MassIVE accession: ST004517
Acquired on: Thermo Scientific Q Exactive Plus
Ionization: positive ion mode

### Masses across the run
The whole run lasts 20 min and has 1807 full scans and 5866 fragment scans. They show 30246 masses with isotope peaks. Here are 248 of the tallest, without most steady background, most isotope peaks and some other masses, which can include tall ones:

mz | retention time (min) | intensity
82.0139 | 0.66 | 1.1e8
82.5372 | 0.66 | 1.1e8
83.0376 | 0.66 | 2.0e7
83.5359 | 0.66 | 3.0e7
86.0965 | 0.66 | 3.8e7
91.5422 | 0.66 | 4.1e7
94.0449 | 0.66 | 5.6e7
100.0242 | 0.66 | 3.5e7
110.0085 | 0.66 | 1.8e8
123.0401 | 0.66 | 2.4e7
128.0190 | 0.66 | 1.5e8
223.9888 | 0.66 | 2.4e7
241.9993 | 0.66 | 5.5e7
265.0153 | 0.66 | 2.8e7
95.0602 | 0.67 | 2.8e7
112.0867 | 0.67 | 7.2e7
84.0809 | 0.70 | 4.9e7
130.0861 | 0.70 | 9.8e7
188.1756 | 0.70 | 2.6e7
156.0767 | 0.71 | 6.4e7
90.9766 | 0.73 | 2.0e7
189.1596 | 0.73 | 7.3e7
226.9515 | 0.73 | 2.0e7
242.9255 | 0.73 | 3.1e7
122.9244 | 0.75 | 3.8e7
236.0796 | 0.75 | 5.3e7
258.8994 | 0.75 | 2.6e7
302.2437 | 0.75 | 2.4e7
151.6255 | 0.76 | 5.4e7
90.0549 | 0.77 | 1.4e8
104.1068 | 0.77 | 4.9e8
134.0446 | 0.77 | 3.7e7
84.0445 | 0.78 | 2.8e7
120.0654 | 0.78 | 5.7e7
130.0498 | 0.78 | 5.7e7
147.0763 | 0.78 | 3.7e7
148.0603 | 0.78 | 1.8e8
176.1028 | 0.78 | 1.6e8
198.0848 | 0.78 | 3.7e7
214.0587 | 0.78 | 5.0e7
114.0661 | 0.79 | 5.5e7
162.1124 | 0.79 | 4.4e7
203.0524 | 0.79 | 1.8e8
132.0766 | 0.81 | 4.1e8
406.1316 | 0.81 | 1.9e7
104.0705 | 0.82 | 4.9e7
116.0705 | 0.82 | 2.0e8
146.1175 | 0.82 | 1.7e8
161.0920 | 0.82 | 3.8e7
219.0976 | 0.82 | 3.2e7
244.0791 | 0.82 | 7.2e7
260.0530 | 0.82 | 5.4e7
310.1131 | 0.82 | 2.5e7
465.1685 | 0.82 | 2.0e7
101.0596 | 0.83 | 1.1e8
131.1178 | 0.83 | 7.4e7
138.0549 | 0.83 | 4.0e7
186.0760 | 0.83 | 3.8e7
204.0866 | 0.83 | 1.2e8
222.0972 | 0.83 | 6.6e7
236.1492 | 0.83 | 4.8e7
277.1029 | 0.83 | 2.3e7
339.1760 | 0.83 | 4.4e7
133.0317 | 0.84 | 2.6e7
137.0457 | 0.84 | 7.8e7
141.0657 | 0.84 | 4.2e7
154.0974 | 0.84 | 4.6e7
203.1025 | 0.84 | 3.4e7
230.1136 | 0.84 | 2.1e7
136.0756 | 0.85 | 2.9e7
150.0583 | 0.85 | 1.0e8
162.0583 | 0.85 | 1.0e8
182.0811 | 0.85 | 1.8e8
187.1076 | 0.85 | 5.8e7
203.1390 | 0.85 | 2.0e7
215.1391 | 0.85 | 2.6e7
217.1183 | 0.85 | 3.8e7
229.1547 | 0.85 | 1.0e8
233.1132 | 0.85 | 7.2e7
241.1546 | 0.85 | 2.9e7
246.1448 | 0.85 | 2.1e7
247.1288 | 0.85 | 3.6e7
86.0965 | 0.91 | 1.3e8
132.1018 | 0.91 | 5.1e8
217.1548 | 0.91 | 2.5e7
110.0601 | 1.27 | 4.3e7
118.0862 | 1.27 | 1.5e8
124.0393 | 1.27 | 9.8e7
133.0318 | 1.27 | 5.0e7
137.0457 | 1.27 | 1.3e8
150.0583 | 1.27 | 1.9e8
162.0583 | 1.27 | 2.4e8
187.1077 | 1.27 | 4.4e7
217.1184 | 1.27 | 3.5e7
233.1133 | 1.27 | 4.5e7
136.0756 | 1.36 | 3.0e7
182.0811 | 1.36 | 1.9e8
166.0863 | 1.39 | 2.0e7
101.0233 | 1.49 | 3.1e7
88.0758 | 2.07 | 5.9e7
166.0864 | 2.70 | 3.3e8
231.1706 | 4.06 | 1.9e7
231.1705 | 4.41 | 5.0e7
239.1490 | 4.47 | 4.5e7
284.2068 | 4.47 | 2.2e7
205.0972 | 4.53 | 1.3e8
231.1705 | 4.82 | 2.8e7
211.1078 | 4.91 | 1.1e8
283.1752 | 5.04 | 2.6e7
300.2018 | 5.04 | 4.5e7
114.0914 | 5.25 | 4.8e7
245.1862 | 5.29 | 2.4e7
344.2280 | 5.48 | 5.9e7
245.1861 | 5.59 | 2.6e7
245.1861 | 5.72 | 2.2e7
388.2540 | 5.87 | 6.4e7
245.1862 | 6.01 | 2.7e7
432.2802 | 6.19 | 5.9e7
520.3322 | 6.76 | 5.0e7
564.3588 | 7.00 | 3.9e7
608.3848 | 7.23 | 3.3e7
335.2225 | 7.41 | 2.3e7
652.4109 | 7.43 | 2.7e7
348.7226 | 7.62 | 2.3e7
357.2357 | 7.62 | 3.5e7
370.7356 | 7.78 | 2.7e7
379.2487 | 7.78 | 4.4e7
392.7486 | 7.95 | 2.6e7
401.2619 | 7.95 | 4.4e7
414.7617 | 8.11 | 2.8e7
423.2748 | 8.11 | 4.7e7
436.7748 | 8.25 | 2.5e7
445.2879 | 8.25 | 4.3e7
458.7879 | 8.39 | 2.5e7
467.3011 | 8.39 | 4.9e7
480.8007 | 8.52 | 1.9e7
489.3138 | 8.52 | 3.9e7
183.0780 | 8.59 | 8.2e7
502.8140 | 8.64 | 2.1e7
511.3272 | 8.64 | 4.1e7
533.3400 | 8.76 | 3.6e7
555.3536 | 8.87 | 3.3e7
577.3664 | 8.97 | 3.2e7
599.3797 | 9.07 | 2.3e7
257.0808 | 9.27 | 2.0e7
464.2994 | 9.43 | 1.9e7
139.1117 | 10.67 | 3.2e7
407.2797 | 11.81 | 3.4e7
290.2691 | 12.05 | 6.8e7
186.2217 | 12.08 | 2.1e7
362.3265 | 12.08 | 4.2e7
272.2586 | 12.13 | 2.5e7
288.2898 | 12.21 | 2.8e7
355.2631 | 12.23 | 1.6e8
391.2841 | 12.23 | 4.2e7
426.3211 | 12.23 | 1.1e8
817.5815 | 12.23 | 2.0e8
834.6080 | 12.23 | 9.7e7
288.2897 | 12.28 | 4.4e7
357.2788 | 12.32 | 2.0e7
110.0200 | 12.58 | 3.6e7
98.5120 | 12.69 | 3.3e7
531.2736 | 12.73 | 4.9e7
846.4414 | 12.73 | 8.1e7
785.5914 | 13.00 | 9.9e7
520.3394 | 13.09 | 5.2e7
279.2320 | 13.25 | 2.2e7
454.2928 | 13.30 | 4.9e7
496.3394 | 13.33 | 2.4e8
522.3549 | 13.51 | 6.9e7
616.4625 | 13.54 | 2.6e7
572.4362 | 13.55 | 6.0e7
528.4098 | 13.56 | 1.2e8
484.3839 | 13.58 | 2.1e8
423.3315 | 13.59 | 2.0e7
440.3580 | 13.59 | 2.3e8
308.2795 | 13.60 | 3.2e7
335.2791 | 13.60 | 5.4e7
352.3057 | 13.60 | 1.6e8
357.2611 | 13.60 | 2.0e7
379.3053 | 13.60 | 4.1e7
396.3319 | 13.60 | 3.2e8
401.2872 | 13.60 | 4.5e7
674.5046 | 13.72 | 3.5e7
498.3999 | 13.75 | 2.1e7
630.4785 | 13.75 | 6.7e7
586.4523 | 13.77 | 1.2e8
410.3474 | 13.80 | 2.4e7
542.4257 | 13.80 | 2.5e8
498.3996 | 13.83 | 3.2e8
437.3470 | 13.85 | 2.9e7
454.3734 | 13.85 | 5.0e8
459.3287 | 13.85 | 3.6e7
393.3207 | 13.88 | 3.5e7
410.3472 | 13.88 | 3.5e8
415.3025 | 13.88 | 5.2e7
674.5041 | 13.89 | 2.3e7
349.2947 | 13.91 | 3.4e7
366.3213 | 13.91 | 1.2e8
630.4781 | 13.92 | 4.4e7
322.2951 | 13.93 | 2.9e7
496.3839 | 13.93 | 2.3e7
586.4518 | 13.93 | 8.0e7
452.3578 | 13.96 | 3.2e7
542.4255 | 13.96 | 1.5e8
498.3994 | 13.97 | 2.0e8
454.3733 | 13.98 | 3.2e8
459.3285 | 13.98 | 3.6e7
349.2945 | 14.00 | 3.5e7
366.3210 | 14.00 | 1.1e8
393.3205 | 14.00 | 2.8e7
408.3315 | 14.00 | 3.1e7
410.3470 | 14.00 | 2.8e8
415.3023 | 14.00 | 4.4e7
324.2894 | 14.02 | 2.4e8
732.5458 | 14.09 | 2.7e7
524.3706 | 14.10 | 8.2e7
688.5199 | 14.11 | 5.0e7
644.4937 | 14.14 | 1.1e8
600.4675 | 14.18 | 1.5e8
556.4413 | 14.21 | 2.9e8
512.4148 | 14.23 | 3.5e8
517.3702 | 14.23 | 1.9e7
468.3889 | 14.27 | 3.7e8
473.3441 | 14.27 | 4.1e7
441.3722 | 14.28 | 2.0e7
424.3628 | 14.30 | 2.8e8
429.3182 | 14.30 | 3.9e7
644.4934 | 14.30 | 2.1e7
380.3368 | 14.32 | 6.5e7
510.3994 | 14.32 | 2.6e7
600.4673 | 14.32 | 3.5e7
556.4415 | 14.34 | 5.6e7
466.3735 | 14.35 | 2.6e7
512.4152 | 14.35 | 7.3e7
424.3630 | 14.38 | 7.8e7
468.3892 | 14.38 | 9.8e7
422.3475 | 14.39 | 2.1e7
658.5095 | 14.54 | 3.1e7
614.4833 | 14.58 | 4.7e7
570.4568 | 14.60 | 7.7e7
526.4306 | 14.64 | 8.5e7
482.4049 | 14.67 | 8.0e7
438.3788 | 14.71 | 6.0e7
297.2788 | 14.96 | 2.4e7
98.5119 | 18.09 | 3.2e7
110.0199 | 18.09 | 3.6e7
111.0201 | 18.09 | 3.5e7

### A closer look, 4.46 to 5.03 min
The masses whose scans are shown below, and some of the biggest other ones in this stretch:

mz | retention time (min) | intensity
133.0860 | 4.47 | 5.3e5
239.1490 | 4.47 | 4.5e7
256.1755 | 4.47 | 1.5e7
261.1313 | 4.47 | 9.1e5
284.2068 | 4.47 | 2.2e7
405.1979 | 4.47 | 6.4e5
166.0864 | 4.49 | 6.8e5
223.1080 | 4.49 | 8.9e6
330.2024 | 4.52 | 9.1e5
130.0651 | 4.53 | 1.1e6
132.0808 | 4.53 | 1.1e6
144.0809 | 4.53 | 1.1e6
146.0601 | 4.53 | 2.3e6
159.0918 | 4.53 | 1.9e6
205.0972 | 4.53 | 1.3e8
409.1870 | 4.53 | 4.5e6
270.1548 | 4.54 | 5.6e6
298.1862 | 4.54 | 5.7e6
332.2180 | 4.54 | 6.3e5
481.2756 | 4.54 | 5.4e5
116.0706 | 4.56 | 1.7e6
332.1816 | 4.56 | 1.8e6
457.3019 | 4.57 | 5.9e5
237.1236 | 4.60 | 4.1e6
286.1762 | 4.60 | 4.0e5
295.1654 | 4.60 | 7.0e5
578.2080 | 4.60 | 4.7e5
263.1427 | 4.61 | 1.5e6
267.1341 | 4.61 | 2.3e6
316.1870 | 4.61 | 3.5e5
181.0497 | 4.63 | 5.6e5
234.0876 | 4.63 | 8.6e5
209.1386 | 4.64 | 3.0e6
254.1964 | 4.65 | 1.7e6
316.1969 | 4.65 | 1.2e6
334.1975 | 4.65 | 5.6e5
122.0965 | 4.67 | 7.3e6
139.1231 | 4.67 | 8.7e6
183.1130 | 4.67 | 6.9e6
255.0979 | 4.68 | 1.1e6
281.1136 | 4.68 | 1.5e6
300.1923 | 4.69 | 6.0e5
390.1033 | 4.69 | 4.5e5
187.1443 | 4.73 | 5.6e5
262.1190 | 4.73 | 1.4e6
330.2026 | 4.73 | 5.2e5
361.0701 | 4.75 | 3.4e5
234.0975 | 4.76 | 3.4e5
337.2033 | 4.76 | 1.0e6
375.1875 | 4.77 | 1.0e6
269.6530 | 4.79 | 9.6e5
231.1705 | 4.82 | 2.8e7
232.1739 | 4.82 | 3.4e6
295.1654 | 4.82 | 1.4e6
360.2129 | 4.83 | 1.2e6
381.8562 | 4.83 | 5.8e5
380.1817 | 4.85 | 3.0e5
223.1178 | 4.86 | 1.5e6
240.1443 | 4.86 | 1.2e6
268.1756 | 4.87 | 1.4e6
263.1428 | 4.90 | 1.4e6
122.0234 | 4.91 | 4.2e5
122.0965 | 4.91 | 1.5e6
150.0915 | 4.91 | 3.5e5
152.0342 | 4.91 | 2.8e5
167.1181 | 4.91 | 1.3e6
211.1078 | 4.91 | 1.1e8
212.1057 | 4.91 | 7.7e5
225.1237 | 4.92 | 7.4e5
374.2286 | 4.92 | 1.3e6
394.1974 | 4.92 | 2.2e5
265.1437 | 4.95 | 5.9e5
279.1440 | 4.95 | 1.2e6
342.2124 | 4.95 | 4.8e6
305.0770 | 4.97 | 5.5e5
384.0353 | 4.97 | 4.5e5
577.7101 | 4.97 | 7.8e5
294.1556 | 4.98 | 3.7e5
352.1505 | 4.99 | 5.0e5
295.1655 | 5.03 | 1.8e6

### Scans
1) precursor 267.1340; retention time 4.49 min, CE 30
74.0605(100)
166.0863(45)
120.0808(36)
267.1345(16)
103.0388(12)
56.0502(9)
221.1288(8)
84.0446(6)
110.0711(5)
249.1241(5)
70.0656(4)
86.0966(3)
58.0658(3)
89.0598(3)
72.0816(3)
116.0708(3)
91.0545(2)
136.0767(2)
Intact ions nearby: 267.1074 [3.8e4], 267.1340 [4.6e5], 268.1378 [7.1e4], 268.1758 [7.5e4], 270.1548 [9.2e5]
Putatively H-Thr-Phe-OH (C13H18N2O4, [M+H]+): CC(O)C(N)C(=O)NC(Cc1ccccc1)C(=O)O.
Peak formulas, by exact mass: m/z 56.0502 C3H6N+ | m/z 58.0658 C3H8N+ | m/z 70.0656 C4H8N+ | m/z 72.0816 C4H10N+ | m/z 74.0605 C3H8NO+ | m/z 84.0446 C4H6NO+ | m/z 86.0966 C5H12N+ | m/z 91.0545 C7H7+ benzyl/tropylium | m/z 120.0808 C8H10N+ phenylalanine immonium | m/z 136.0767 C8H10NO+ | m/z 166.0863 C9H12NO2+ | m/z 221.1288 C12H17N2O2+ (CH2O2 lost) | m/z 249.1241 C13H17N2O3+ (H2O lost) | m/z 267.1345 precursor

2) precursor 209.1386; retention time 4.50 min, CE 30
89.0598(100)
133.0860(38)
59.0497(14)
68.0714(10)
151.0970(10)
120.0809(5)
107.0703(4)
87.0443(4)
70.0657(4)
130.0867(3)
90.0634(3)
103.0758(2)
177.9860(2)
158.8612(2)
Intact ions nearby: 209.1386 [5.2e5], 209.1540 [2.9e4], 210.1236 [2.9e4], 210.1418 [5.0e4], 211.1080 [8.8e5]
Composition C9H21O5+; not identified further.
Peak formulas, by exact mass: m/z 59.0497 C3H7O+ | m/z 89.0598 C4H9O2+ | m/z 107.0703 C4H11O3+ | m/z 151.0970 C6H15O4+ (C3H6O lost)

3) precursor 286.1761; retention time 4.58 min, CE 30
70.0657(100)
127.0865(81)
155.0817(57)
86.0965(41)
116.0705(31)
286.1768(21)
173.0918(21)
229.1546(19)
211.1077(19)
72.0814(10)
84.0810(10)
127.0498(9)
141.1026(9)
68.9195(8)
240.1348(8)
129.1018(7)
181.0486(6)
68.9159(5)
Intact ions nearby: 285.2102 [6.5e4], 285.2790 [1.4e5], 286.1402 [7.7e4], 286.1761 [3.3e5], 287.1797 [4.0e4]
C13H24N3O4+; most likely C13H23N3O4 as [M+H]+. No structure assigned.
Candidates for C13H23N3O4 [M+H]+, with the chance of each: Gly-Pro-Ile, CCC(C)C(NC(=O)C1CCCN1C(=O)CN)C(=O)O: 0.15 | Gly-Pro-Leu, CC(C)CC(NC(=O)C1CCCN1C(=O)CN)C(=O)O: 0.10 | something else: 0.75
Peak formulas, by exact mass: m/z 70.0657 C4H8N+ | m/z 72.0814 C4H10N+ | m/z 84.0810 C5H10N+ | m/z 86.0965 C5H12N+ | m/z 116.0705 C5H10NO2+ | m/z 127.0498 C5H7N2O2+ | m/z 127.0865 C6H11N2O+ | m/z 129.1018 C6H13N2O+ | m/z 141.1026 C7H13N2O+ | m/z 155.0817 C7H11N2O2+ | m/z 173.0918 C7H13N2O3+ | m/z 211.1077 C10H15N2O3+ (C3H9NO lost) | m/z 229.1546 C11H21N2O3+ (C2H3NO lost) | m/z 240.1348 C11H18N3O3+ (C2H6O lost) | m/z 286.1768 precursor

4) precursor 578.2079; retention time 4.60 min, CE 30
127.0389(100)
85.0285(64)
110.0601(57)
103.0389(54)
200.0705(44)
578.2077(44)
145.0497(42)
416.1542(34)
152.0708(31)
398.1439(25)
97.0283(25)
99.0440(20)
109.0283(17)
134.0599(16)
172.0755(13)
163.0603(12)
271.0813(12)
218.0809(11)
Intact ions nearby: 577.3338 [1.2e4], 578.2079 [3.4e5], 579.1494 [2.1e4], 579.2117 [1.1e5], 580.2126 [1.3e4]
Composition C24H36NO15+; not identified further. Class: Saccharolipids.
Peak formulas, by exact mass: m/z 85.0285 C4H5O2+ | m/z 97.0283 C5H5O2+ | m/z 99.0440 C5H7O2+ | m/z 103.0389 C4H7O3+ | m/z 109.0283 C6H5O2+ | m/z 110.0601 C6H8NO+ | m/z 127.0389 C6H7O3+ | m/z 134.0599 C8H8NO+ | m/z 145.0497 C6H9O4+ | m/z 152.0708 C8H10NO2+ | m/z 163.0603 C6H11O5+ | m/z 172.0755 C11H10NO+ | m/z 200.0705 C12H10NO2+ | m/z 218.0809 C12H12NO3+ | m/z 271.0813 C12H15O7+ | m/z 398.1439 C18H24NO9+ | m/z 416.1542 C18H26NO10+ | m/z 578.2077 precursor

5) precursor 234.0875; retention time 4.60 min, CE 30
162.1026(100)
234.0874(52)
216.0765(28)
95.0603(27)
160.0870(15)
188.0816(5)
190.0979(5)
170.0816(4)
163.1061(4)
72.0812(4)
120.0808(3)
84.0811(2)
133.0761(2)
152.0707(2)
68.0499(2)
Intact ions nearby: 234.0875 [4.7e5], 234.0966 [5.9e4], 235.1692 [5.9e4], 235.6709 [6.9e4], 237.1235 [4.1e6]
Composition C11H12N3O3+; not identified further.
Candidates for C11H11N3O3 [M+H]+, with the chance of each: O=Cc1cccn1C(Cc1cnc[nH]1)C(=O)O (in silico): 0.16 | something else: 0.84
Peak formulas, by exact mass: m/z 95.0603 C5H7N2+ | m/z 160.0870 C9H10N3+ (C2H2O3 lost) | m/z 162.1026 C9H12N3+ (C2O3 lost) | m/z 188.0816 C10H10N3O+ (CH2O2 lost) | m/z 190.0979 C10H12N3O+ (CO2 lost) | m/z 216.0765 C11H10N3O2+ (H2O lost) | m/z 234.0874 precursor

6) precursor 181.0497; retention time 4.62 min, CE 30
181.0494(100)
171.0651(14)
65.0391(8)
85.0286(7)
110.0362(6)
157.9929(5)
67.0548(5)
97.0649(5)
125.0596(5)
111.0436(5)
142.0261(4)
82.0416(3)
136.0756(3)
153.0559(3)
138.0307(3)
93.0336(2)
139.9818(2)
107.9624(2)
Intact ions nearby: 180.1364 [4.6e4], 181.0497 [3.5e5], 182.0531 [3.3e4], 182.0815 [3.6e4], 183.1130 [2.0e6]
Composition C9H9O4+; not identified further.
Peak formulas, by exact mass: m/z 65.0391 C5H5+ | m/z 67.0548 C5H7+ | m/z 85.0286 C4H5O2+ (C5H4O2 lost) | m/z 93.0336 C6H5O+ (C3H4O3 lost) | m/z 97.0649 C6H9O+ (C3O3 lost) | m/z 110.0362 C6H6O2+• | m/z 111.0436 C6H7O2+ (C3H2O2 lost) | m/z 125.0596 C7H9O2+ (C2O2 lost) | m/z 138.0307 C7H6O3+• | m/z 142.0261 C6H6O4+• | m/z 181.0494 precursor

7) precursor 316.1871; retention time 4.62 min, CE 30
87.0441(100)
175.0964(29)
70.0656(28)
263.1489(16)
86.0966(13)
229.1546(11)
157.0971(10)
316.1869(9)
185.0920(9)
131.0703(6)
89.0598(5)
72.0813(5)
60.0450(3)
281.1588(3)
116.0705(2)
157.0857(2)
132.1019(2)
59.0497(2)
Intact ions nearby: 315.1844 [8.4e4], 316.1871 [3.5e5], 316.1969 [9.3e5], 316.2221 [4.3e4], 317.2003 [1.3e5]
C14H26N3O5+; most likely C14H25N3O5 as [M+H]+. No structure assigned.
Candidates for C14H25N3O5 [M+H]+, with the chance of each: Ser-Pro-Ile, CCC(C)C(NC(=O)C1CCCN1C(=O)C(N)CO)C(=O)O: 0.06 | Ser-Pro-Leu, CC(C)CC(NC(=O)C1CCCN1C(=O)C(N)CO)C(=O)O: 0.04 | something else: 0.90
Peak formulas, by exact mass: m/z 70.0656 C4H8N+ | m/z 72.0813 C4H10N+ | m/z 86.0966 C5H12N+ | m/z 87.0441 C4H7O2+ | m/z 89.0598 C4H9O2+ | m/z 131.0703 C6H11O3+ | m/z 157.0971 C7H13N2O2+ | m/z 175.0964 C8H15O4+ | m/z 185.0920 C8H13N2O3+ | m/z 229.1546 C11H21N2O3+ (C3H5NO2 lost) | m/z 316.1869 precursor

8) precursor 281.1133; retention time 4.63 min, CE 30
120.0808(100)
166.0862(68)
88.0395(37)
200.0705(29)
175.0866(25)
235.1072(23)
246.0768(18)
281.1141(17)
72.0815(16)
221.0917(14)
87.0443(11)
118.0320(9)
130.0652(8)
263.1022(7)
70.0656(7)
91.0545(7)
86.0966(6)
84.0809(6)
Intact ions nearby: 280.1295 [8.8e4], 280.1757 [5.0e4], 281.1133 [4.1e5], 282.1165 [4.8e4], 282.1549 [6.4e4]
[M+H]+, C13H16N2O5, NC(CC(=O)O)C(=O)NC(Cc1ccccc1)C(=O)O, Asp-Phe [level 2].
Peak formulas, by exact mass: m/z 88.0395 C3H6NO2+ | m/z 91.0545 C7H7+ benzyl/tropylium | m/z 120.0808 C8H10N+ phenylalanine immonium | m/z 130.0652 C9H8N+ | m/z 166.0862 C9H12NO2+ | m/z 175.0866 C10H11N2O+ | m/z 200.0705 C12H10NO2+ | m/z 221.0917 C11H13N2O3+ (C2H4O2 lost) | m/z 235.1072 C12H15N2O3+ (CH2O2 lost) | m/z 246.0768 C13H12NO4+ (H2O + NH3 lost) | m/z 263.1022 C13H15N2O4+ (H2O lost) | m/z 281.1141 precursor

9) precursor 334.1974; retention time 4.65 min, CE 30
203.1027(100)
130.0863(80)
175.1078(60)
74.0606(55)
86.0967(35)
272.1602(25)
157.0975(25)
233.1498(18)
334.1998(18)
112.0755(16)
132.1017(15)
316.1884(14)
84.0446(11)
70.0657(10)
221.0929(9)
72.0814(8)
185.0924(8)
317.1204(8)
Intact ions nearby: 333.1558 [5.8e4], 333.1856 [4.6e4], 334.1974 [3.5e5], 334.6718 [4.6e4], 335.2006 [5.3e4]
Tentatively Thr-Thr-Leu, CC(C)CC(NC(=O)C(NC(=O)C(N)C(C)O)C(C)O)C(=O)O or a related isomer (C14H27N3O6, [M+H]+). Class: Polypeptides.
Candidates for C14H27N3O6 [M+H]+, with the chance of each: Thr-Thr-Leu, CC(C)CC(NC(=O)C(NC(=O)C(N)C(C)O)C(C)O)C(=O)O: 0.15 | Thr-Thr-Ile, CCC(C)C(NC(=O)C(NC(=O)C(N)C(C)O)C(C)O)C(=O)O: 0.11 | something else: 0.74
Peak formulas, by exact mass: m/z 70.0657 C4H8N+ | m/z 72.0814 C4H10N+ | m/z 74.0606 C3H8NO+ | m/z 84.0446 C4H6NO+ | m/z 86.0967 C5H12N+ | m/z 112.0755 C6H10NO+ | m/z 130.0863 C6H12NO2+ | m/z 132.1017 C6H14NO2+ | m/z 157.0975 C7H13N2O2+ | m/z 175.1078 C7H15N2O3+ | m/z 185.0924 C8H13N2O3+ | m/z 203.1027 C8H15N2O4+ | m/z 221.0929 C11H13N2O3+ | m/z 233.1498 C10H21N2O4+ | m/z 272.1602 C12H22N3O4+ (C2H6O2 lost) | m/z 334.1998 precursor

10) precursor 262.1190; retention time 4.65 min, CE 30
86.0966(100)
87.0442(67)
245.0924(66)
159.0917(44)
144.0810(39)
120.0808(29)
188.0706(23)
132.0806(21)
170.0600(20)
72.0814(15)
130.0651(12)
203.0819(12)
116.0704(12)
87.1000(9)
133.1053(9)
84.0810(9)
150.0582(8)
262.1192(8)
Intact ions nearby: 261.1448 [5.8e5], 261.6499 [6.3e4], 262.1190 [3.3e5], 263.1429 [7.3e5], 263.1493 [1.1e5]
[M+H]+ of C13H15N3O3; probably Trp-gly, NC(Cc1c[nH]c2ccccc12)C(=O)NCC(=O)O or a near isomer.
Peak formulas, by exact mass: m/z 72.0814 C4H10N+ | m/z 84.0810 C5H10N+ | m/z 86.0966 C5H12N+ | m/z 87.0442 C4H7O2+ | m/z 116.0704 C5H10NO2+ | m/z 120.0808 C8H10N+ | m/z 130.0651 C9H8N+ | m/z 132.0806 C9H10N+ | m/z 144.0810 C10H10N+ | m/z 159.0917 C10H11N2+ | m/z 170.0600 C11H8NO+ (C2H8N2O2 lost) | m/z 188.0706 C11H10NO2+ (C2H6N2O lost) | m/z 203.0819 C11H11N2O2+ (C2H5NO lost) | m/z 245.0924 C13H13N2O3+ (NH3 lost) | m/z 262.1192 precursor

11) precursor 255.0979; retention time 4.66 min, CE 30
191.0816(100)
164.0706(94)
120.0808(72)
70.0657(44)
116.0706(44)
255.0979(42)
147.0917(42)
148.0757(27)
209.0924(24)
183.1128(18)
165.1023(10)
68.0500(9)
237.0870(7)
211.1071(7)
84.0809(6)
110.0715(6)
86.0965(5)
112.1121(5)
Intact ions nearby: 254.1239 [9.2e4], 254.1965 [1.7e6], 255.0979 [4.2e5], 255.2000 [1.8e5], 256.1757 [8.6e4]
Composition C11H15N2O5+; not identified further.
Peak formulas, by exact mass: m/z 68.0500 C4H6N+ | m/z 70.0657 C4H8N+ | m/z 84.0809 C5H10N+ | m/z 86.0965 C5H12N+ | m/z 116.0706 C5H10NO2+ | m/z 120.0808 C8H10N+ | m/z 147.0917 C9H11N2+ | m/z 148.0757 C9H10NO+ | m/z 164.0706 C9H10NO2+ (C2H5NO3 lost) | m/z 165.1023 C9H13N2O+ (C2H2O4 lost) | m/z 183.1128 C9H15N2O2+ (C2O3 lost) | m/z 191.0816 C10H11N2O2+ (CH2O2 + H2O lost) | m/z 209.0924 C10H13N2O3+ (CH2O2 lost) | m/z 211.1071 C10H15N2O3+ (CO2 lost) | m/z 237.0870 C11H13N2O4+ (H2O lost) | m/z 255.0979 precursor

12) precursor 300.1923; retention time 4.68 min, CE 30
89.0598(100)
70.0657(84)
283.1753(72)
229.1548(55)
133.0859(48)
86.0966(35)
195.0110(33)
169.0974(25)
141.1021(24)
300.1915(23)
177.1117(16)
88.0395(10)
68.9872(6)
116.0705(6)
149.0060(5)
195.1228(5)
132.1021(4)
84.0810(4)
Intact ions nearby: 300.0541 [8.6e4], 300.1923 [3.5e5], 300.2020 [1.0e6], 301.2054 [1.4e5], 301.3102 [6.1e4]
Tentatively Ala-Pro-Ile, CCC(C)C(NC(=O)C1CCCN1C(=O)C(C)N)C(=O)O or a related isomer (C14H25N3O4, [M+H]+). The spectrum may be mixed.
Candidates for C14H25N3O4 [M+H]+, with the chance of each: Ala-Pro-Ile, CCC(C)C(NC(=O)C1CCCN1C(=O)C(C)N)C(=O)O: 0.13 | Ala-Pro-Leu, CC(C)CC(NC(=O)C1CCCN1C(=O)C(C)N)C(=O)O: 0.04 | something else: 0.83
Peak formulas, by exact mass: m/z 70.0657 C4H8N+ | m/z 84.0810 C5H10N+ | m/z 86.0966 C5H12N+ | m/z 88.0395 C3H6NO2+ | m/z 116.0705 C5H10NO2+ | m/z 132.1021 C6H14NO2+ | m/z 141.1021 C7H13N2O+ | m/z 169.0974 C8H13N2O2+ | m/z 229.1548 C11H21N2O3+ (C3H5NO lost) | m/z 300.1915 precursor

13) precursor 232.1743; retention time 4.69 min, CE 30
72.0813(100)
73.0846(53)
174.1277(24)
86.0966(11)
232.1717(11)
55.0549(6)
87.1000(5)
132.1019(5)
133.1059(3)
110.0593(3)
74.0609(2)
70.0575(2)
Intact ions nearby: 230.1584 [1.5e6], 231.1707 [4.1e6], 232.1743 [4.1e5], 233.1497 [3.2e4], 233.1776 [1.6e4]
C11H23N2O3+; most likely C11H22N2O3 as [M+H]+. No structure assigned. The selected precursor is its M+1 isotope peak.

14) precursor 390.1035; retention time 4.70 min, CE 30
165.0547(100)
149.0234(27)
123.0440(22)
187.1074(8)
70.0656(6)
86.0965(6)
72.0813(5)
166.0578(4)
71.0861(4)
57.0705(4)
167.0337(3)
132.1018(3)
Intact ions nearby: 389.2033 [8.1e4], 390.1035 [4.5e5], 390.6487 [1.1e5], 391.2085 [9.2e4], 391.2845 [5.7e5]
Low-mass fragments fit 123.0440 C7H7O2+, 86.0965 C5H12N+, 72.0813 C4H10N+, 70.0656 C4H8N+. Formula: undetermined. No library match.

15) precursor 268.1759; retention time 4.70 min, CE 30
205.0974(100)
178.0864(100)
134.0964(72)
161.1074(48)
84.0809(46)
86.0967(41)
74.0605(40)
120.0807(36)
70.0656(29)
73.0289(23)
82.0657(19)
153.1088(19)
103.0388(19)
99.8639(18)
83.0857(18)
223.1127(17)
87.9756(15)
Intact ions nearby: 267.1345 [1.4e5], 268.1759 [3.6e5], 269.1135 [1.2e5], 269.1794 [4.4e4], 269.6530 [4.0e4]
Low-mass fragments fit 161.1074 C10H13N2+, 86.0967 C5H12N+, 74.0605 C3H8NO+. Often a marker: 86.0967 (leucine or isoleucine immonium); isomers are possible. Formula: undetermined. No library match.

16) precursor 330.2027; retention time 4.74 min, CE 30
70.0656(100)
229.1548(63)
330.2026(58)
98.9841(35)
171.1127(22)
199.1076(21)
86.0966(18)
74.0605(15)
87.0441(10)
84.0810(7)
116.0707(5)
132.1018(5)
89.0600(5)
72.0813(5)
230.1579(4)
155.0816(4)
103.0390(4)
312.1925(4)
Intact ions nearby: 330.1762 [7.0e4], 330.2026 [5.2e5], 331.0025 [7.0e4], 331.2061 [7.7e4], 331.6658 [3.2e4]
Tentatively Ile-Pro-Thr, CCC(C)C(N)C(=O)N1CCCC1C(=O)NC(C(=O)O)C(C)O or a related isomer (C15H27N3O5, [M+H]+).
Peak formulas, by exact mass: m/z 70.0656 C4H8N+ | m/z 72.0813 C4H10N+ | m/z 74.0605 C3H8NO+ | m/z 84.0810 C5H10N+ | m/z 86.0966 C5H12N+ | m/z 87.0441 C4H7O2+ | m/z 89.0600 C4H9O2+ | m/z 103.0390 C4H7O3+ | m/z 116.0707 C5H10NO2+ | m/z 132.1018 C6H14NO2+ | m/z 155.0816 C7H11N2O2+ | m/z 171.1127 C8H15N2O2+ | m/z 199.1076 C9H15N2O3+ | m/z 229.1548 C11H21N2O3+ | m/z 312.1925 C15H26N3O4+ (H2O lost) | m/z 330.2026 precursor

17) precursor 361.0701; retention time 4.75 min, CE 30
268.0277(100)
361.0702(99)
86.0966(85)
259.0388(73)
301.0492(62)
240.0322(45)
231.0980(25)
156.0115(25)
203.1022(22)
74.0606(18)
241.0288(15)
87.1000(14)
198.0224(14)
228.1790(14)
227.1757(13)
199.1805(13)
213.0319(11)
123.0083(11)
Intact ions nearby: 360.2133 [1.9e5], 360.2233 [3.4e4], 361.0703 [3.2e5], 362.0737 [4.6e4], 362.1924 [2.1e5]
C13H17N2O8S+; most likely C13H16N2O8S as [M+H]+. No structure assigned. A better scan would help confirm this.
Peak formulas, by exact mass: m/z 74.0606 C3H8NO+ | m/z 86.0966 C5H12N+ | m/z 156.0115 C6H6NO2S+ | m/z 198.0224 C8H8NO3S+ | m/z 231.0980 C9H15N2O5+ | m/z 240.0322 C10H10NO4S+ | m/z 241.0288 C9H9N2O4S+ | m/z 259.0388 C9H11N2O5S+ | m/z 268.0277 C11H10NO5S+ (C2H7NO3 lost) | m/z 301.0492 C11H13N2O6S+ (C2H4O2 lost) | m/z 361.0702 precursor

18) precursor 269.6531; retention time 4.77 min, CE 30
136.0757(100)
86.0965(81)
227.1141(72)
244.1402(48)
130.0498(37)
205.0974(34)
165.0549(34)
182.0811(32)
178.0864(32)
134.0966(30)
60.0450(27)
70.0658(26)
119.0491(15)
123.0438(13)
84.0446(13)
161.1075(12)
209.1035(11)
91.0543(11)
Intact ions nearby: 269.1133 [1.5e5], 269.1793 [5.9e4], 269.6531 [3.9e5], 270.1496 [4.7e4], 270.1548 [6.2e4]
Low-mass fragments fit 60.0450 C2H6NO+. Formula: undetermined. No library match. The spectrum may be mixed.

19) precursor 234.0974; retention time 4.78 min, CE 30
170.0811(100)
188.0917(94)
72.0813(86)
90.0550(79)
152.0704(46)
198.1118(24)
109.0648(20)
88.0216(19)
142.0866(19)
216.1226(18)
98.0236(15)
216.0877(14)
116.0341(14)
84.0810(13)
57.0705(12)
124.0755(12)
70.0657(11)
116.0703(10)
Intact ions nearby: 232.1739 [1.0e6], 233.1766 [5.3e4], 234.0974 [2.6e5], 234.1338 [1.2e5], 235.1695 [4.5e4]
Tentatively CC(C)C(NC(=O)C(O)CC(=O)O)C(=O)O (C9H15NO6, [M+H]+). Class: Carboxylic acids and derivatives.
Candidates for C9H15NO6 [M+H]+, with the chance of each: CC(C)C(NC(=O)C(O)CC(=O)O)C(=O)O: 0.52 | CC(C)C(NC(=O)CC(O)C(=O)O)C(=O)O: 0.15 | something else: 0.33
Peak formulas, by exact mass: m/z 57.0705 C4H9+ | m/z 70.0657 C4H8N+ | m/z 72.0813 C4H10N+ | m/z 84.0810 C5H10N+ | m/z 90.0550 C3H8NO2+ | m/z 98.0236 C4H4NO2+ | m/z 109.0648 C7H9O+ | m/z 116.0341 C4H6NO3+ | m/z 116.0703 C5H10NO2+ | m/z 124.0755 C7H10NO+ | m/z 142.0866 C7H12NO2+ (C2H4O4 lost) | m/z 152.0704 C8H10NO2+ | m/z 170.0811 C8H12NO3+ (CH2O2 + H2O lost) | m/z 188.0917 C8H14NO4+ (CH2O2 lost) | m/z 216.0877 C9H14NO5+ (H2O lost)

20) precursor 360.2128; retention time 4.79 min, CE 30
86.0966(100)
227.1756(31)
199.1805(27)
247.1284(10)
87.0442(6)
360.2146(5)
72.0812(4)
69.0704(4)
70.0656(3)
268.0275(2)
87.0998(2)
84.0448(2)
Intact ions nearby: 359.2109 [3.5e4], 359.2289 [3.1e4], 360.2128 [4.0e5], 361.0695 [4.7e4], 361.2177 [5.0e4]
C16H30N3O6+; most likely C16H29N3O6 as [M+H]+. No structure assigned.
Candidates for C16H29N3O6 [M+H]+, with the chance of each: Ile-Ile-Asp, CCC(C)C(N)C(=O)NC(C(=O)NC(CC(=O)O)C(=O)O)C(C)CC: 0.11 | Ile-Leu-Asp, CCC(C)C(N)C(=O)NC(CC(C)C)C(=O)NC(CC(=O)O)C(=O)O: 0.09 | Leu-Ile-Asp, CCC(C)C(NC(=O)C(N)CC(C)C)C(=O)NC(CC(=O)O)C(=O)O: 0.08 | Leu-Leu-Asp, CC(C)CC(N)C(=O)NC(CC(C)C)C(=O)NC(CC(=O)O)C(=O)O: 0.06 | something else: 0.66
Peak formulas, by exact mass: m/z 86.0966 C5H12N+ | m/z 87.0442 C4H7O2+ | m/z 199.1805 C11H23N2O+ | m/z 227.1756 C12H23N2O2+ | m/z 247.1284 C10H19N2O5+ | m/z 360.2146 precursor

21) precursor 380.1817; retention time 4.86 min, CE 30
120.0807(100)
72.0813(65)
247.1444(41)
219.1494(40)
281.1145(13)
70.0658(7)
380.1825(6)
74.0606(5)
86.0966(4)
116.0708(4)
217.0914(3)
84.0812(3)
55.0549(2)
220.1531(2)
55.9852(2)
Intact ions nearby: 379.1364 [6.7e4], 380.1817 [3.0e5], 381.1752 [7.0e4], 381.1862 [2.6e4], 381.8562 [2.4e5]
Tentatively Val-Phe-Asp, CC(C)C(N)C(=O)NC(Cc1ccccc1)C(=O)NC(CC(=O)O)C(=O)O or a related isomer (C18H25N3O6, [M+H]+).
Peak formulas, by exact mass: m/z 70.0658 C4H8N+ | m/z 72.0813 C4H10N+ | m/z 74.0606 C3H8NO+ | m/z 86.0966 C5H12N+ | m/z 120.0807 C8H10N+ | m/z 219.1494 C13H19N2O+ | m/z 247.1444 C14H19N2O2+ | m/z 380.1825 precursor

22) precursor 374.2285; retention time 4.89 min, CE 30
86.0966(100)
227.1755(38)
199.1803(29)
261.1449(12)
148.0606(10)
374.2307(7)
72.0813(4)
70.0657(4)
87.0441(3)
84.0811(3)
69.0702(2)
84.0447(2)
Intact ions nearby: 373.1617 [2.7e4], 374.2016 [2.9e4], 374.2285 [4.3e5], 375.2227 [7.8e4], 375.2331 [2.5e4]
Tentatively Ile-Ile-Glu, CCC(C)C(N)C(=O)NC(C(=O)NC(CCC(=O)O)C(=O)O)C(C)CC or a related isomer (C17H31N3O6, [M+H]+).
Candidates for C17H31N3O6 [M+H]+, with the chance of each: Ile-Ile-Glu, CCC(C)C(N)C(=O)NC(C(=O)NC(CCC(=O)O)C(=O)O)C(C)CC: 0.17 | Leu-Leu-Glu, CC(C)CC(N)C(=O)NC(CC(C)C)C(=O)NC(CCC(=O)O)C(=O)O: 0.10 | Ile-Leu-Glu, CCC(C)C(N)C(=O)NC(CC(C)C)C(=O)NC(CCC(=O)O)C(=O)O: 0.07 | Leu-Ile-Glu, CCC(C)C(NC(=O)C(N)CC(C)C)C(=O)NC(CCC(=O)O)C(=O)O: 0.05 | something else: 0.61
Peak formulas, by exact mass: m/z 72.0813 C4H10N+ | m/z 86.0966 C5H12N+ | m/z 148.0606 C5H10NO4+ | m/z 199.1803 C11H23N2O+ | m/z 227.1755 C12H23N2O2+ | m/z 261.1449 C11H21N2O5+ | m/z 374.2307 precursor

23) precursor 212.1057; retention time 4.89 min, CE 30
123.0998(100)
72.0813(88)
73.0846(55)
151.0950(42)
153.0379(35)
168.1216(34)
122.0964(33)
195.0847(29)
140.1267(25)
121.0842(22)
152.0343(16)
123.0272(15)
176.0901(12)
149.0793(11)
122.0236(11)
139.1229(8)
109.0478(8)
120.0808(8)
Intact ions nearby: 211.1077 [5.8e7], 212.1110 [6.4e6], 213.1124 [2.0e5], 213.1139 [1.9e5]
Low-mass fragments fit 139.1229 C8H15N2+, 122.0964 C8H12N+, 120.0808 C8H10N+, 72.0813 C4H10N+. Formula: undetermined. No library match. The spectrum may be mixed.

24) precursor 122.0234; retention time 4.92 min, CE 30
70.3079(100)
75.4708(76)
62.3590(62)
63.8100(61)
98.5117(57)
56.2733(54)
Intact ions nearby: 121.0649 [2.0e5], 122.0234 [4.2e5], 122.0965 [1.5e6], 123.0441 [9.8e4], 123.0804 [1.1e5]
Tentative composition C6H4NO2+. May be an in-source fragment. Some main peaks are unassigned, so the spectrum may be mixed. The spectrum may be mixed.

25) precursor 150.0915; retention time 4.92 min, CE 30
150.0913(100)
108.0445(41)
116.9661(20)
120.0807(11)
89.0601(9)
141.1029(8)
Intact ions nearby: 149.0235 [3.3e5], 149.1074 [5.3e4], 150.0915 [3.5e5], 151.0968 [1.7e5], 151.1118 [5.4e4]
Mass differences fit CH2O to 120.0807, C3H6 to 108.0445. Low-mass fragments fit 120.0807 C8H10N+, 108.0445 C6H6NO+. Often a marker: 120.0807 (phenylalanine immonium); isomers are possible. Formula: undetermined. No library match.

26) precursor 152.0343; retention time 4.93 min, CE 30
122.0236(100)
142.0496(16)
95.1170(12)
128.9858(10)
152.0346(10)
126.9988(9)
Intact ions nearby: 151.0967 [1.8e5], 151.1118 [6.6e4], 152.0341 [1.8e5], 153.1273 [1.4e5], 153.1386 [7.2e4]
Tentative composition C7H6NO3+.
Candidates for C7H5NO3 [M+H]+, with the chance of each: 3,5,8-trioxa-10-azatricyclo[5.3.1.02,6]undeca-1,6,9-triene, C1=NC2=C3OCOC3=C(C2)O1: 0.07 | C1=C2OCN=C2C2=C1OCO2: 0.04 | 3,5,10-trioxa-9-azatricyclo[6.2.1.02,6]undeca-1,6,8-triene, C1=C2OCOC2=C2CC1=NO2: 0.04 | something else: 0.85
Peak formulas, by exact mass: m/z 122.0236 C6H4NO2+ (CH2O lost) | m/z 152.0346 precursor

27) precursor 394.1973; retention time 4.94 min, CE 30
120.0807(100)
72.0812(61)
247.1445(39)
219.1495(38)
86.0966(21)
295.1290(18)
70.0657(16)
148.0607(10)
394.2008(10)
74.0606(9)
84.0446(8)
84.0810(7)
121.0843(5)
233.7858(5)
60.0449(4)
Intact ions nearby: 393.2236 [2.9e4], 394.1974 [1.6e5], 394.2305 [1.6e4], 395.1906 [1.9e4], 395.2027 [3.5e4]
Tentatively Val-Phe-Glu, CC(C)C(N)C(=O)NC(Cc1ccccc1)C(=O)NC(CCC(=O)O)C(=O)O or a related isomer (C19H27N3O6, [M+H]+).
Peak formulas, by exact mass: m/z 60.0449 C2H6NO+ | m/z 70.0657 C4H8N+ | m/z 72.0812 C4H10N+ | m/z 74.0606 C3H8NO+ | m/z 84.0446 C4H6NO+ | m/z 84.0810 C5H10N+ | m/z 86.0966 C5H12N+ | m/z 120.0807 C8H10N+ | m/z 148.0607 C5H10NO4+ | m/z 219.1495 C13H19N2O+ | m/z 247.1445 C14H19N2O2+ | m/z 295.1290 C14H19N2O5+ (C5H9NO lost) | m/z 394.2008 precursor

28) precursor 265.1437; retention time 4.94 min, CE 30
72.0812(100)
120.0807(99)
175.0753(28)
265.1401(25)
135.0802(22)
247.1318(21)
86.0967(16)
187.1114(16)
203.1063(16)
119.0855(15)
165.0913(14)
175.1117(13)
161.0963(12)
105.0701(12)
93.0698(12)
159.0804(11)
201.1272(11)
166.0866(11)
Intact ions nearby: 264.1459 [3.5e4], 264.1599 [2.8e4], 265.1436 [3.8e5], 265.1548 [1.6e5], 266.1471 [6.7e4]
Mass differences fit CH2O2 + H2O to 201.1272, C6H10O4 to 119.0855. Low-mass fragments fit 165.0913 C10H13O2+, 135.0802 C9H11O+, 120.0807 C8H10N+, 119.0855 C9H11+, 105.0701 C8H9+, 93.0698 C7H9+, 86.0967 C5H12N+, 72.0812 C4H10N+. Often a marker: 120.0807 (phenylalanine immonium), 86.0967 (leucine or isoleucine immonium); isomers are possible. Formula: undetermined. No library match.

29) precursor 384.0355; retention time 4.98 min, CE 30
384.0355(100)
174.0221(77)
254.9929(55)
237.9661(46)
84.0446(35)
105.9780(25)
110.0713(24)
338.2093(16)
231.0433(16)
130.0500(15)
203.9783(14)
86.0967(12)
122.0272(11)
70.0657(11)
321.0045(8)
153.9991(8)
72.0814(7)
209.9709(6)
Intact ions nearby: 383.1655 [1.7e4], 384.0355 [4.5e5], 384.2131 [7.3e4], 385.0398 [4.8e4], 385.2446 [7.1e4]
Tentative composition C11H18N3O6S3+.
Candidates for C11H19N3O7S3 [M+H-H2O]+, with the chance of each: NC(CCC(=O)NC(CSSSCC(N)C(=O)O)C(=O)O)C(=O)O (in silico): 0.09 | NC(CSSSCC(N)C(=O)NC(CCC(=O)O)C(=O)O)C(=O)O (in silico): 0.08 | something else: 0.83
Peak formulas, by exact mass: m/z 70.0657 C4H8N+ | m/z 72.0814 C4H10N+ | m/z 84.0446 C4H6NO+ | m/z 86.0967 C5H12N+ | m/z 110.0713 C5H8N3+ | m/z 122.0272 C3H8NO2S+ | m/z 130.0500 C5H8NO3+ | m/z 153.9991 C3H8NO2S2+ | m/z 174.0221 C6H8NO3S+ | m/z 203.9783 C6H6NO3S2+ | m/z 231.0433 C8H11N2O4S+ | m/z 237.9661 C6H8NO3S3+ | m/z 254.9929 C6H11N2O3S3+ | m/z 321.0045 C10H13N2O4S3+ (CH5NO2 lost) | m/z 384.0355 precursor

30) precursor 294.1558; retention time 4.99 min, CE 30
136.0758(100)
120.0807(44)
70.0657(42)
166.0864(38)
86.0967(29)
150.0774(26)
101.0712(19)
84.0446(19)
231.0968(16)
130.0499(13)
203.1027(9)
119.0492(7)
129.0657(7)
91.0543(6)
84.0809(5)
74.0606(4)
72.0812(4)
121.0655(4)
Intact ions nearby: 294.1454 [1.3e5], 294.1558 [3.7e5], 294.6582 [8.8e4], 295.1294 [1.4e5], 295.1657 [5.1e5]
Low-mass fragments fit 150.0774 C6H8N5+, 130.0499 C5H8NO3+, 129.0657 C5H9N2O2+, 120.0807 C8H10N+, 101.0712 C4H9N2O+, 91.0543 C7H7+, 86.0967 C5H12N+, 84.0809 C5H10N+, 84.0446 C4H6NO+, 70.0657 C4H8N+. Often a marker: 120.0807 (phenylalanine immonium), 86.0967 (leucine or isoleucine immonium), 84.0446 (glutamate or glutamine fragment); isomers are possible. Candidate ion formulas, none certain: C13H20N5O3+, score 0.27. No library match.

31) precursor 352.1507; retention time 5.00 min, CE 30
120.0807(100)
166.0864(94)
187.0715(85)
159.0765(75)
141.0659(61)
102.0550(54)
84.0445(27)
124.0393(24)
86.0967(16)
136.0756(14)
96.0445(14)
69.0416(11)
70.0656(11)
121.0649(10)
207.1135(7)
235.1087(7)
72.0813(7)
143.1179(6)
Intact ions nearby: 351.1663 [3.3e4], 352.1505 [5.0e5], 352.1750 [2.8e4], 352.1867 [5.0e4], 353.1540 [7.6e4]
Tentatively Gly-Glu-Phe, NCC(=O)NC(CCC(=O)O)C(=O)NC(Cc1ccccc1)C(=O)O or a related isomer (C16H21N3O6, [M+H]+).
Peak formulas, by exact mass: m/z 70.0656 C4H8N+ | m/z 72.0813 C4H10N+ | m/z 84.0445 C4H6NO+ | m/z 86.0967 C5H12N+ | m/z 96.0445 C5H6NO+ | m/z 102.0550 C4H8NO2+ | m/z 120.0807 C8H10N+ | m/z 121.0649 C8H9O+ | m/z 124.0393 C6H6NO2+ | m/z 136.0756 C8H10NO+ | m/z 141.0659 C6H9N2O2+ | m/z 143.1179 C7H15N2O+ | m/z 159.0765 C6H11N2O3+ | m/z 166.0864 C9H12NO2+ | m/z 187.0715 C7H11N2O4+ | m/z 207.1135 C11H15N2O2+ | m/z 235.1087 C12H15N2O3+

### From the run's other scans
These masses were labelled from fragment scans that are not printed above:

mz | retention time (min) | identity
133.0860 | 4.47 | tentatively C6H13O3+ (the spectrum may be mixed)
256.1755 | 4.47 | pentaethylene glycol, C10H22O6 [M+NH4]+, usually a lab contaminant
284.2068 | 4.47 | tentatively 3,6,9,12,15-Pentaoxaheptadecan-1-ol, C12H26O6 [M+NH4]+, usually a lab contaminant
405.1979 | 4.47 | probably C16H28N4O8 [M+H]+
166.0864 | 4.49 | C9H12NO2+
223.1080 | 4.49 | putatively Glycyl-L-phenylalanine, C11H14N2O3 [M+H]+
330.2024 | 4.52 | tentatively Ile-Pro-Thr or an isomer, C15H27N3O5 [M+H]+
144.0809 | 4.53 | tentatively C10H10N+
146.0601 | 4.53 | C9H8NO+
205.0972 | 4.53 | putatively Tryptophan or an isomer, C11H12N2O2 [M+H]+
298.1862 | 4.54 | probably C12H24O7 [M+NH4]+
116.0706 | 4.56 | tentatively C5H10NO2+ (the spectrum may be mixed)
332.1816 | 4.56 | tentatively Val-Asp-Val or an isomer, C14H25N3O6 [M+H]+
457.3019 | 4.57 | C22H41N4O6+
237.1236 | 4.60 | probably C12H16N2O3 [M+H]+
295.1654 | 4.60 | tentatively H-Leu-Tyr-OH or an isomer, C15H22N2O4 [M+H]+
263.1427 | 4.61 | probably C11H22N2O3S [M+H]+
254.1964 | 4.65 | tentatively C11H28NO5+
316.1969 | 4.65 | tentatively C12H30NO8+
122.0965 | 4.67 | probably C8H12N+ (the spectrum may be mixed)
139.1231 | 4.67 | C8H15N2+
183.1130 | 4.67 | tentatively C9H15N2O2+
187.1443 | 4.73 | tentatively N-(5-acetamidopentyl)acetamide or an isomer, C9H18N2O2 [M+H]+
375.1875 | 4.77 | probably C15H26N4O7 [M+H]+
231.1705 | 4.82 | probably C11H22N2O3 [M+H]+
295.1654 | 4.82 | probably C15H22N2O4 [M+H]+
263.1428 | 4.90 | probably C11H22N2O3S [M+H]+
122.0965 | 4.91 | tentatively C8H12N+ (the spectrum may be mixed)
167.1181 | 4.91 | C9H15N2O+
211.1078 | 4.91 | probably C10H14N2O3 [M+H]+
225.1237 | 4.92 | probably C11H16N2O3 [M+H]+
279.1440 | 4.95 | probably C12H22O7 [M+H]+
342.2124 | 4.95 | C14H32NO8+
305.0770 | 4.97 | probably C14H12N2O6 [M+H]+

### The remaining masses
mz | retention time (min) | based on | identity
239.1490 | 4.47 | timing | probably [M+H]+ of the molecule that gives 256.1755 (pentaethylene glycol), usually a lab contaminant
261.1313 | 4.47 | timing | probably [M+Na]+ of the molecule that gives 256.1755 (pentaethylene glycol), usually a lab contaminant
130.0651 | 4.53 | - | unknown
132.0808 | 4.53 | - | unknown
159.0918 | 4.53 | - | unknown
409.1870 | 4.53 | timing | probably [2M+H]+ of the molecule that gives 205.0972 (putatively Tryptophan or an isomer)
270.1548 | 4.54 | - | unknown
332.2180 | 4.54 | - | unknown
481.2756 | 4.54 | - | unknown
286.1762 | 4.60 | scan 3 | probably C13H23N3O4 [M+H]+
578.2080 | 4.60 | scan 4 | C24H36NO15+
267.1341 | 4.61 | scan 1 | putatively H-Thr-Phe-OH, C13H18N2O4 [M+H]+
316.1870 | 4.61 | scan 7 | probably C14H25N3O5 [M+H]+
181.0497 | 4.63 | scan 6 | C9H9O4+
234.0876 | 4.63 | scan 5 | C11H12N3O3+
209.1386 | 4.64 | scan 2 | C9H21O5+
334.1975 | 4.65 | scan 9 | tentatively Thr-Thr-Leu or an isomer, C14H27N3O6 [M+H]+
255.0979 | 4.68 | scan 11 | C11H15N2O5+
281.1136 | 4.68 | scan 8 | putatively Asp-Phe, C13H16N2O5 [M+H]+
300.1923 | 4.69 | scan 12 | tentatively Ala-Pro-Ile or an isomer, C14H25N3O4 [M+H]+ (the spectrum may be mixed)
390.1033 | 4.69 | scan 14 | unknown
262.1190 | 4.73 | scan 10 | likely Trp-gly or an isomer, C13H15N3O3 [M+H]+
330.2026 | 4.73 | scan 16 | tentatively Ile-Pro-Thr or an isomer, C15H27N3O5 [M+H]+
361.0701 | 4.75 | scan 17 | probably C13H16N2O8S [M+H]+
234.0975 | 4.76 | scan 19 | tentatively CC(C)C(NC(=O)C(O)CC(=O)O)C(=O)O, C9H15NO6 [M+H]+
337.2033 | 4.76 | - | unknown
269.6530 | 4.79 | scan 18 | unknown
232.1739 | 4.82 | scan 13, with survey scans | probably an isotope peak of 231.1705
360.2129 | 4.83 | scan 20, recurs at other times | probably C16H29N3O6 [M+H]+ (perhaps background, or a peak's tail)
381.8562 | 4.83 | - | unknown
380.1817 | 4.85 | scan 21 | tentatively Val-Phe-Asp or an isomer, C18H25N3O6 [M+H]+
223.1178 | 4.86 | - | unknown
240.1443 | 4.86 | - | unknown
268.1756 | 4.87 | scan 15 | unknown
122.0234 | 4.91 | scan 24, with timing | C6H4NO2+, probably an in-source fragment of the molecule that gives 152.0342 (tentatively C7H6NO3+)
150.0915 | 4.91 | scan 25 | unknown
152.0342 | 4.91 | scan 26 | tentatively C7H6NO3+
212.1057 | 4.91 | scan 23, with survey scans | probably an isotope peak of 211.1078
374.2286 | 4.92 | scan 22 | tentatively Ile-Ile-Glu or an isomer, C17H31N3O6 [M+H]+
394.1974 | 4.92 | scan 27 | tentatively Val-Phe-Glu or an isomer, C19H27N3O6 [M+H]+
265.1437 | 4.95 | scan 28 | unknown
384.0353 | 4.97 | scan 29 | tentatively C11H18N3O6S3+
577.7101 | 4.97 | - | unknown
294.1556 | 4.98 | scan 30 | unknown
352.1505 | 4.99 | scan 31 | tentatively Gly-Glu-Phe or an isomer, C16H21N3O6 [M+H]+
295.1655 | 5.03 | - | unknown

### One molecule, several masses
- At 4.47 min, 3 masses probably come from one molecule, pentaethylene glycol (C10H22O6), usually a lab contaminant: 256.1755 [M+NH4]+, 239.1490 [M+H]+ and 261.1313 [M+Na]+.
- At 4.53 min, 2 masses probably come from one molecule, putatively Tryptophan or an isomer (C11H12N2O2): 205.0972 [M+H]+ and 409.1870 [2M+H]+.